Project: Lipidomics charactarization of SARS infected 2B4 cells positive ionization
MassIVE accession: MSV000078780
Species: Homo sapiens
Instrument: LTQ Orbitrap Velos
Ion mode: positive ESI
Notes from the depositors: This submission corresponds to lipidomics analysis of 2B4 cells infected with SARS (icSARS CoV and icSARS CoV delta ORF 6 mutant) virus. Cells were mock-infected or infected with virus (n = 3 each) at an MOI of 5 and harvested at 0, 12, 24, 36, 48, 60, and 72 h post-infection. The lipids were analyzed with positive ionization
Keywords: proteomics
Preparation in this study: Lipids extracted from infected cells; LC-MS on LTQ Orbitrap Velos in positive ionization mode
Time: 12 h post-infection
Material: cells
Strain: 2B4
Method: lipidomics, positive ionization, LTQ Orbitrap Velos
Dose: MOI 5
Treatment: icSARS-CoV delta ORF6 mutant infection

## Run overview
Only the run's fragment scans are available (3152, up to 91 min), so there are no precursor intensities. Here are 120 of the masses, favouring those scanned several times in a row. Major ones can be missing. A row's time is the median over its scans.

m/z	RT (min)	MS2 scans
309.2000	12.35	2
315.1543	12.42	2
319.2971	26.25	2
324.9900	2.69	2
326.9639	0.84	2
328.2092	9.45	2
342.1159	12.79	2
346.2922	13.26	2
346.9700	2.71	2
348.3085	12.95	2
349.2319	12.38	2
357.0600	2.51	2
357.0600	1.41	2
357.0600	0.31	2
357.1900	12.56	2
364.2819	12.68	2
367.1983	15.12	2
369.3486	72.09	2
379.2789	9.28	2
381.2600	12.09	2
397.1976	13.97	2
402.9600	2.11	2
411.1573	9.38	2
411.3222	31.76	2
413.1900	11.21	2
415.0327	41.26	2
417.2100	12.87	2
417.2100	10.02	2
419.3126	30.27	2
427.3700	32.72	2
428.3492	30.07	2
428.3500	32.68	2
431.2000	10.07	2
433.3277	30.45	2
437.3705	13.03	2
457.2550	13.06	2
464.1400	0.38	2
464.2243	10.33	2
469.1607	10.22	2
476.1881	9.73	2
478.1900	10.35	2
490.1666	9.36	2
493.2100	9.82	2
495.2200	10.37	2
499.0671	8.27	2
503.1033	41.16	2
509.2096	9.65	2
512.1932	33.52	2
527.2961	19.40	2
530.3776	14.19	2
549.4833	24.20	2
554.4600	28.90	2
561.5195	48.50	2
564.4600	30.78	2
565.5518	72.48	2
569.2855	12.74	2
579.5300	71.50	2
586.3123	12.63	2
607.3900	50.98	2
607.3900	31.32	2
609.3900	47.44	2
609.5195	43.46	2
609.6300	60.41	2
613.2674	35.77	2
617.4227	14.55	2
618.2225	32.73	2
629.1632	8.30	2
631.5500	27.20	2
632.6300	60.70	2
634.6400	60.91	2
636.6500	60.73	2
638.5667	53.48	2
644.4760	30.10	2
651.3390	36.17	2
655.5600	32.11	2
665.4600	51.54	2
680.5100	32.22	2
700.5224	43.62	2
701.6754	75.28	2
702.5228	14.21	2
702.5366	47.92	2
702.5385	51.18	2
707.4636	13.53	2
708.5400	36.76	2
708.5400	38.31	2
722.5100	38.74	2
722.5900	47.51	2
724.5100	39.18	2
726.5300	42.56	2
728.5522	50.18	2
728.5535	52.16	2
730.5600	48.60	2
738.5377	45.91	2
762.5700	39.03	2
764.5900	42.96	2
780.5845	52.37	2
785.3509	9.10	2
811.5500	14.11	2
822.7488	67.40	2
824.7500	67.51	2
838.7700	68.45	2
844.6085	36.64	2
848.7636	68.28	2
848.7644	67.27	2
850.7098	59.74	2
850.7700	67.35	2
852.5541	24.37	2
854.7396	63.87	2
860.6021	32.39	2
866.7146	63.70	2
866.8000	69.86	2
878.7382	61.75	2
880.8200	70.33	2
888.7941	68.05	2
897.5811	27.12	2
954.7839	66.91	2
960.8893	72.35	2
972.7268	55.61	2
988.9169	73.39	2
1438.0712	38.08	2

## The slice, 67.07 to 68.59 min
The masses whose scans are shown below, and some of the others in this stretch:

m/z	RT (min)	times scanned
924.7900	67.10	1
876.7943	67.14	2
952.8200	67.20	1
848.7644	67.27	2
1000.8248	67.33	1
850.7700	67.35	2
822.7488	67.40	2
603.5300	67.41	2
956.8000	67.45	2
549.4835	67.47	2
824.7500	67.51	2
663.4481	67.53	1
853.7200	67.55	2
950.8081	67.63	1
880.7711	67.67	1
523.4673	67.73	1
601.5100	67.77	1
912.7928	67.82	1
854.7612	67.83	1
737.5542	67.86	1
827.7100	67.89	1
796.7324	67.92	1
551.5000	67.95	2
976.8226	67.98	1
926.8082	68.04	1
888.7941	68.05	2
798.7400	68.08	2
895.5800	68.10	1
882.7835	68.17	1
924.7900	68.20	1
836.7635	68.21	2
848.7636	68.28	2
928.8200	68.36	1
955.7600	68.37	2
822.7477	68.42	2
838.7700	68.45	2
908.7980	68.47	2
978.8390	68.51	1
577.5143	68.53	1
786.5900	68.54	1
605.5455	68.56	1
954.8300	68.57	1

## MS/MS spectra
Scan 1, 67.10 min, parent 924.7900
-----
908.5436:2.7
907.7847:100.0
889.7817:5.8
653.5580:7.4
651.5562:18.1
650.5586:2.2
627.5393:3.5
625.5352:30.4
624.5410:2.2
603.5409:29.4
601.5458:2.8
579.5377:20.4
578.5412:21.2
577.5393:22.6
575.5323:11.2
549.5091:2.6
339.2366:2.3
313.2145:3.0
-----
Best ion formula, uncertain: C59H106NO6+.

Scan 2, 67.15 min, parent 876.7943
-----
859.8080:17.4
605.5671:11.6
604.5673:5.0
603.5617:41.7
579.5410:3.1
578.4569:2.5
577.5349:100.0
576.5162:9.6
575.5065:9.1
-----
The ion is C55H106NO6+. This scan alone may not settle the call.

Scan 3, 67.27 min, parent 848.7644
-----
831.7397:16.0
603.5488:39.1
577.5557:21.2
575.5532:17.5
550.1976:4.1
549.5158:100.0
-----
Best ion formula, uncertain: C53H102NO6+. This scan alone may not settle the call.

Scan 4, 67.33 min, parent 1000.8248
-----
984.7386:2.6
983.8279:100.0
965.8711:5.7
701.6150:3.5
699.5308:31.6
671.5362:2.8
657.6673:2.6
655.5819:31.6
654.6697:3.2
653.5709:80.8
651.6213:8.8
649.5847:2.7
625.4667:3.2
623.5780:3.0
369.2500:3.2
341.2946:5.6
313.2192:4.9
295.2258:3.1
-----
Best ion formula, uncertain: C65H110NO6+.
Peaks:
983.8279: C65H109NO5+•
699.5308: C47H71O4+
655.5819: C40H79O6+
653.5709: C43H75NO3+•
651.6213: C42H83O4+

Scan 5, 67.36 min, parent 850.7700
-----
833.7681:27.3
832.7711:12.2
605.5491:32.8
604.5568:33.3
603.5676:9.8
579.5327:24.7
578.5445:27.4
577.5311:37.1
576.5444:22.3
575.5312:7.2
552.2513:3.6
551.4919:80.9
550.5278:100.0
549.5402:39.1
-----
Best ion formula, uncertain: C53H102NO6+. What was isolated is the M+2 isotope of that ion.

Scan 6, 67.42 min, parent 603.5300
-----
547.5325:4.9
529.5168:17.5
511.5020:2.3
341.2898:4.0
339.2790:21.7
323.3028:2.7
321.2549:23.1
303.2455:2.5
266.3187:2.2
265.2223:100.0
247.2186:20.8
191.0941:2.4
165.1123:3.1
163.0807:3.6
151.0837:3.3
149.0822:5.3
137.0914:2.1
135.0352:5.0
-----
Best ion formula, uncertain: C39H71O4+. This scan alone may not settle the call.

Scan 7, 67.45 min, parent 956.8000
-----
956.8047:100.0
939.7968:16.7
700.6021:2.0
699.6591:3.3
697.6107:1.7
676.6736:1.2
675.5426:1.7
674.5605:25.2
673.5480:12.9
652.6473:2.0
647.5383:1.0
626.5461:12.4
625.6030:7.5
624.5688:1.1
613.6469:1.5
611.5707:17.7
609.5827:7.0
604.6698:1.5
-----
C63H106NO5+; most likely C63H105NO5 as [M+H]+. No structure assigned.
Structure candidates for C63H105NO5 [M+H]+, most likely first:
5% CCC=CCC=CCC=CCC=CCC=CCCCCCC(=O)OC(CCCC=CCC=CCC=CCC=CCC=CCC)CC(=O)NC(CO)C(O)CCCCCCCCCCCCCCCC
4% CCC=CCC=CCC=CCC=CCC=CCCCCCC(=O)OC(CC=CCC=CCC=CCC=CCC=CCC)CC(=O)NC(CO)C(O)CCCCCCCCCCCCCCCCCC
3% CCC=CCC=CCC=CCC=CCC=CCCCCCC(=O)OC(CCCCCC=CC=CC=CC=CC=CCCC)CC(=O)NC(CO)C(O)CCCCCCCCCCCCCCCCC
3% CCC=CC=CC=CC=CC=CC=CCCCC(CC(=O)NC(CO)C(O)CCCCCCCCCCCCCCCCCC)OC(=O)CCCCCC=CCC=CCC=CCC=CCCCCC
85% not listed
Peaks:
956.8047: C63H106NO5+ (precursor)
939.7968: C63H105NO4+•
699.6591: C47H87O3+
676.6736: C48H86N+
674.5605: C46H74O3+•
673.5480: C46H73O3+
626.5461: C41H72NO3+
624.5688: C42H74NO2+
611.5707: C42H75O2+
609.5827: C42H75NO+•
604.6698: C42H86N+

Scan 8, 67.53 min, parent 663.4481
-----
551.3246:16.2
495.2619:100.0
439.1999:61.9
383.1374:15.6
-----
Likely Tris(2,4-di-tert-butylphenyl)phosphate, CC(C)(C)c1ccc(OP(=O)(Oc2ccc(C(C)(C)C)cc2C(C)(C)C)Oc2ccc(C(C)(C)C)cc2C(C)(C)C)c(C(C)(C)C)c1 or a close isomer (C42H63O4P, [M+H]+). Likely class: Organic phosphoric acids and derivatives.
Structure candidates for C42H63O4P [M+H]+, most likely first:
43% Tris(2,4-di-tert-butylphenyl)phosphate, CC(C)(C)c1ccc(OP(=O)(Oc2ccc(C(C)(C)C)cc2C(C)(C)C)Oc2ccc(C(C)(C)C)cc2C(C)(C)C)c(C(C)(C)C)c1
3% tris(3,5-ditert-butylphenyl) phosphate, CC(C)(C)c1cc(OP(=O)(Oc2cc(C(C)(C)C)cc(C(C)(C)C)c2)Oc2cc(C(C)(C)C)cc(C(C)(C)C)c2)cc(C(C)(C)C)c1
54% not listed
Peaks:
551.3246: C34H48O4P+ (C8H16 lost)
495.2619: C30H40O4P+ (C12H24 lost)
439.1999: C26H32O4P+
383.1374: C22H24O4P+

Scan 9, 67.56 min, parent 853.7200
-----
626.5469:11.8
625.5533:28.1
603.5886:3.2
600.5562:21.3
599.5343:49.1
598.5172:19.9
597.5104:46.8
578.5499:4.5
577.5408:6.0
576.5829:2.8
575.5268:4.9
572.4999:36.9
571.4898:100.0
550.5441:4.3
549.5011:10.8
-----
C53H98NaO6+; most likely C53H98O6 as [M+Na]+. No structure assigned. Likely class: Glycerolipids. This scan alone may not settle the call.
Peaks:
625.5533: C42H73O3+
571.4898: C34H67O6+

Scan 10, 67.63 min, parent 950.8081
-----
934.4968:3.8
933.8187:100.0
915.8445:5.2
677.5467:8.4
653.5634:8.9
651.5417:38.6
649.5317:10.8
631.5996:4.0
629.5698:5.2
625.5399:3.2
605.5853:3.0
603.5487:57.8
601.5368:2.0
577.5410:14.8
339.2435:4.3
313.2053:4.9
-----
Best ion formula, uncertain: C61H108NO6+.
Peaks:
677.5467: C45H73O4+
651.5417: C39H73NO6+•
631.5996: C42H79O3+
603.5487: C43H71O+

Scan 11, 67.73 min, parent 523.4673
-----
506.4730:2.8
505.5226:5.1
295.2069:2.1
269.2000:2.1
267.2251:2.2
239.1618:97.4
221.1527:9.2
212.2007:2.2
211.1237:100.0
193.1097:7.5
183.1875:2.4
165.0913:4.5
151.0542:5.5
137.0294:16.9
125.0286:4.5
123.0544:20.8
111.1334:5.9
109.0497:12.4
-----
The ion is C33H63O4+. This scan alone may not settle the call.

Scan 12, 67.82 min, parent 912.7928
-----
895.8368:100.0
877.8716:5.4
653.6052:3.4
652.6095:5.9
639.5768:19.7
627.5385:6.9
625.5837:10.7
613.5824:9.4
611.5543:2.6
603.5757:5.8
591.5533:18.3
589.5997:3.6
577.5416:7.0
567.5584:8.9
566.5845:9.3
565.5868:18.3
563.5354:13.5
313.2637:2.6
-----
Best ion formula, uncertain: C58H106NO6+.

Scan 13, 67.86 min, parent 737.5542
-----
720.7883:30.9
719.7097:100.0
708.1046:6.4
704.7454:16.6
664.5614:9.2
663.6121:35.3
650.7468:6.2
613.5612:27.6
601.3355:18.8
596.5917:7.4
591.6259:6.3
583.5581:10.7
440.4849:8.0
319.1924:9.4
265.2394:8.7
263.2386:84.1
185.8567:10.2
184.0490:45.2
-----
Best ion formula, uncertain: C42H78N2O6P+. This scan alone may not settle the call.

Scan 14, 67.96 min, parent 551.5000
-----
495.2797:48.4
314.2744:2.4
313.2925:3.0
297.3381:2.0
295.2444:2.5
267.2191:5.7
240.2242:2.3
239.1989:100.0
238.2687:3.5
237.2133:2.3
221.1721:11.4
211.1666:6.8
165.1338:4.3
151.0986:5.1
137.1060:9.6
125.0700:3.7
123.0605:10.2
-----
The ion is C35H67O4+. Likely class: Glycerolipids. This scan alone may not settle the call.
Peaks:
239.1989: C15H27O2+

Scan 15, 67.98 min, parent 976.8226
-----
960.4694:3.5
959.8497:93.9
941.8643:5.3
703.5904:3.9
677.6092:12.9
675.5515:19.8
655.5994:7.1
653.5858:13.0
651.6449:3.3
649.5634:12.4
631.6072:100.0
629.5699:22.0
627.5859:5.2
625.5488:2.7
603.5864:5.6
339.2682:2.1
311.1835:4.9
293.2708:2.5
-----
Best ion formula, uncertain: C63H110NO6+.

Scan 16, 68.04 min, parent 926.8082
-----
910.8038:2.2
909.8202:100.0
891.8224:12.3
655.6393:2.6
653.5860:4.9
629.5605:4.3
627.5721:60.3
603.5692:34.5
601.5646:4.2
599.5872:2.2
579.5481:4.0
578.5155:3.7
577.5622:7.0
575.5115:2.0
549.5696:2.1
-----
Best ion formula, uncertain: C59H108NO6+. This scan alone may not settle the call.

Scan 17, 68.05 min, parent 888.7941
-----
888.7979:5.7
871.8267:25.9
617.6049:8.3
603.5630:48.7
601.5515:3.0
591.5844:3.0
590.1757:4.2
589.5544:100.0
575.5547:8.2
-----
Best ion formula, uncertain: C56H106NO6+. This scan alone may not settle the call.

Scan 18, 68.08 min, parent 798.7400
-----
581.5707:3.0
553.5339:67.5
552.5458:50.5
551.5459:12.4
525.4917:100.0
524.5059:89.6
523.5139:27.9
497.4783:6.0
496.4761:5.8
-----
Best ion formula, uncertain: C49H98NO6+. What was isolated is the M+2 isotope of that ion.

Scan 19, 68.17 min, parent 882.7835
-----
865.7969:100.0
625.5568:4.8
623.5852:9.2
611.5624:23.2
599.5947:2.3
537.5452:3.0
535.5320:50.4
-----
Best ion formula, uncertain: C57H104NO5+. This scan alone may not settle the call. Some main peaks are unassigned, so the spectrum may be mixed.

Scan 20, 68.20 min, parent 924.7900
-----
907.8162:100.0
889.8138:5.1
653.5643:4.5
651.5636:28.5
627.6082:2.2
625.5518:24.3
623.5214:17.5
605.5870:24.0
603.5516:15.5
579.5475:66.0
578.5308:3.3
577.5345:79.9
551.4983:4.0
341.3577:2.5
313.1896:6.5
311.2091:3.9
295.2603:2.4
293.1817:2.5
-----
Best ion formula, uncertain: C59H106NO6+. This scan alone may not settle the call.

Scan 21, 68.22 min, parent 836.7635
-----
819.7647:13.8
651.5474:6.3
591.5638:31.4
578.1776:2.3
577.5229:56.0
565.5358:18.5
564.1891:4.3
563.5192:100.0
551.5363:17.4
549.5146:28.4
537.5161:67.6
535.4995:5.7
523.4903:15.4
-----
Best ion formula, uncertain: C52H102NO6+.

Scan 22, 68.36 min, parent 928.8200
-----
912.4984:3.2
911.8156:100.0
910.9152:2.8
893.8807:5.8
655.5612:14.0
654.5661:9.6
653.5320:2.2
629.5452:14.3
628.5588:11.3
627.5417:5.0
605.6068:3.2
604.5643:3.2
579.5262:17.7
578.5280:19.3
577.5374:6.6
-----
Best ion formula, uncertain: C59H108NO6+. What was isolated is the M+2 isotope of that ion.

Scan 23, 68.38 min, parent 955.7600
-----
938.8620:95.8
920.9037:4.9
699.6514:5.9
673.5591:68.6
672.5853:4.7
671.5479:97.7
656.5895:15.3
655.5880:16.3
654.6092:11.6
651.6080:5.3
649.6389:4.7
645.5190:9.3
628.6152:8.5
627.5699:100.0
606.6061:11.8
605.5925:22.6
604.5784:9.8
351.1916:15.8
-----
The ion is C61H104NaO6+. This scan alone may not settle the call.

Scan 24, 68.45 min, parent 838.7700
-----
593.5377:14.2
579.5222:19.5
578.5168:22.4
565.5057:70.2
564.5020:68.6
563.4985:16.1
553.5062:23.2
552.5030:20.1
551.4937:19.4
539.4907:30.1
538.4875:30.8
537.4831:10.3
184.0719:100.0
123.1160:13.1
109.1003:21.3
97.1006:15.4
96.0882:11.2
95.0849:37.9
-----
By mass alone: 123.1160 C9H15+, 109.1003 C8H13+, 97.1006 C7H13+, 95.0849 C7H11+. Formula: undetermined. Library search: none.

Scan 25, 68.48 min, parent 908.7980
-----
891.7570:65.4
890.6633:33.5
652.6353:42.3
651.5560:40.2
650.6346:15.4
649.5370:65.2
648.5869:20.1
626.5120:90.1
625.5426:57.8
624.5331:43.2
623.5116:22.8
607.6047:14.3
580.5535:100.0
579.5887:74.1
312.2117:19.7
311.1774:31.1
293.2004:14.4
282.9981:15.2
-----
Best ion formula, uncertain: C59H106NO5+.
Peaks:
652.6353: C45H82NO+
651.5560: C43H73NO3+•
650.6346: C46H82O+•
649.5370: C43H71NO3+•
648.5869: C41H78NO4+
626.5120: C40H68NO4+
624.5331: C41H70NO3+
580.5535: C41H72O+•
311.1774: C24H23+

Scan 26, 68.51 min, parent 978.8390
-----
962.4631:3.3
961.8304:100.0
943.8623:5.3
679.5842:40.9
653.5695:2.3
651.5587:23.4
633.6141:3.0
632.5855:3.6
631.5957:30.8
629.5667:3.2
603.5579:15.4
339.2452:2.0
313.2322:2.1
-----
Best ion formula, uncertain: C63H112NO6+. This scan alone may not settle the call.

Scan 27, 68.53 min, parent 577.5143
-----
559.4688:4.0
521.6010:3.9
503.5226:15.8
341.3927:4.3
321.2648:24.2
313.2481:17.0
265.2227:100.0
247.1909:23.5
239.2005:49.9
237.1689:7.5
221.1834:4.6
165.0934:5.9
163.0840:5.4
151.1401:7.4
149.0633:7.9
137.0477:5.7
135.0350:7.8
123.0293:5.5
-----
Best ion formula, uncertain: C37H69O4+. This scan alone may not settle the call.

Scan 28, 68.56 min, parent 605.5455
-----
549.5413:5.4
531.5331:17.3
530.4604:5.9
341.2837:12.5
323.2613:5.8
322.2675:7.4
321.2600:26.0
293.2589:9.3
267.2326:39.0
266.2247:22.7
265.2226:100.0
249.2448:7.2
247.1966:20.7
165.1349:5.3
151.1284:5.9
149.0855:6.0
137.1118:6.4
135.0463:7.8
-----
The ion is C39H73O4+. This scan alone may not settle the call.

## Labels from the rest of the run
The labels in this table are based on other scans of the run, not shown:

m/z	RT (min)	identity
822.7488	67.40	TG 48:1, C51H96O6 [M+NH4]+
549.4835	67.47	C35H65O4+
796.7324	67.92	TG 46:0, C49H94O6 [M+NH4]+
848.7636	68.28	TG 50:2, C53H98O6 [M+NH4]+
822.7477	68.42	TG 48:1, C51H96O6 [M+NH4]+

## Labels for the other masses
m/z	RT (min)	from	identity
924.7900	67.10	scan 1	tentatively C59H106NO6+
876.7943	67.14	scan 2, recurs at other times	probably C55H106NO6+ (perhaps background, or a peak's tail)
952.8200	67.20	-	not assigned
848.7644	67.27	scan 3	tentatively C53H102NO6+
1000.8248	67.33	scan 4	tentatively C65H110NO6+
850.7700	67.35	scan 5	perhaps an isotope peak of C53H102NO6+
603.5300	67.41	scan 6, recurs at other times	tentatively C39H71O4+ (perhaps background, or a peak's tail)
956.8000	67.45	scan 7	probably C63H105NO5 [M+H]+
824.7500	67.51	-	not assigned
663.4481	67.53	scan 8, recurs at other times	likely Tris(2,4-di-tert-butylphenyl)phosphate or an isomer, C42H63O4P [M+H]+, usually a lab contaminant (perhaps background, or a peak's tail)
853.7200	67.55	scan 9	probably C53H98O6 [M+Na]+
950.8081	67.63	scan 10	tentatively C61H108NO6+
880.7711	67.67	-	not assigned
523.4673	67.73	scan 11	probably C33H63O4+
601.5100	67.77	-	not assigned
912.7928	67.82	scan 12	tentatively C58H106NO6+
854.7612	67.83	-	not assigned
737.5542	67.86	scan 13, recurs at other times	tentatively C42H78N2O6P+ (perhaps background, or a peak's tail)
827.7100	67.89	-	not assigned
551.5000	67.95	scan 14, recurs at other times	probably C35H67O4+ (perhaps background, or a peak's tail)
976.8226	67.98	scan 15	tentatively C63H110NO6+
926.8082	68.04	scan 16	tentatively C59H108NO6+
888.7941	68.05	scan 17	tentatively C56H106NO6+
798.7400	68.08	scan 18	perhaps an isotope peak of C49H98NO6+
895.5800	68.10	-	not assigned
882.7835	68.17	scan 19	tentatively C57H104NO5+ (the spectrum may be mixed)
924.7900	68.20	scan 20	tentatively C59H106NO6+
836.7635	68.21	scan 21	tentatively C52H102NO6+
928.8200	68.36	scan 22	perhaps an isotope peak of C59H108NO6+
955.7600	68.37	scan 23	probably C61H104NaO6+
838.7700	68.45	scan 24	not assigned
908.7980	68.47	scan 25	tentatively C59H106NO5+
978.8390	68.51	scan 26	tentatively C63H112NO6+
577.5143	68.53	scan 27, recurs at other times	tentatively C37H69O4+ (perhaps background, or a peak's tail)
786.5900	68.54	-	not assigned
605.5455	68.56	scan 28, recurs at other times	probably C39H73O4+ (perhaps background, or a peak's tail)
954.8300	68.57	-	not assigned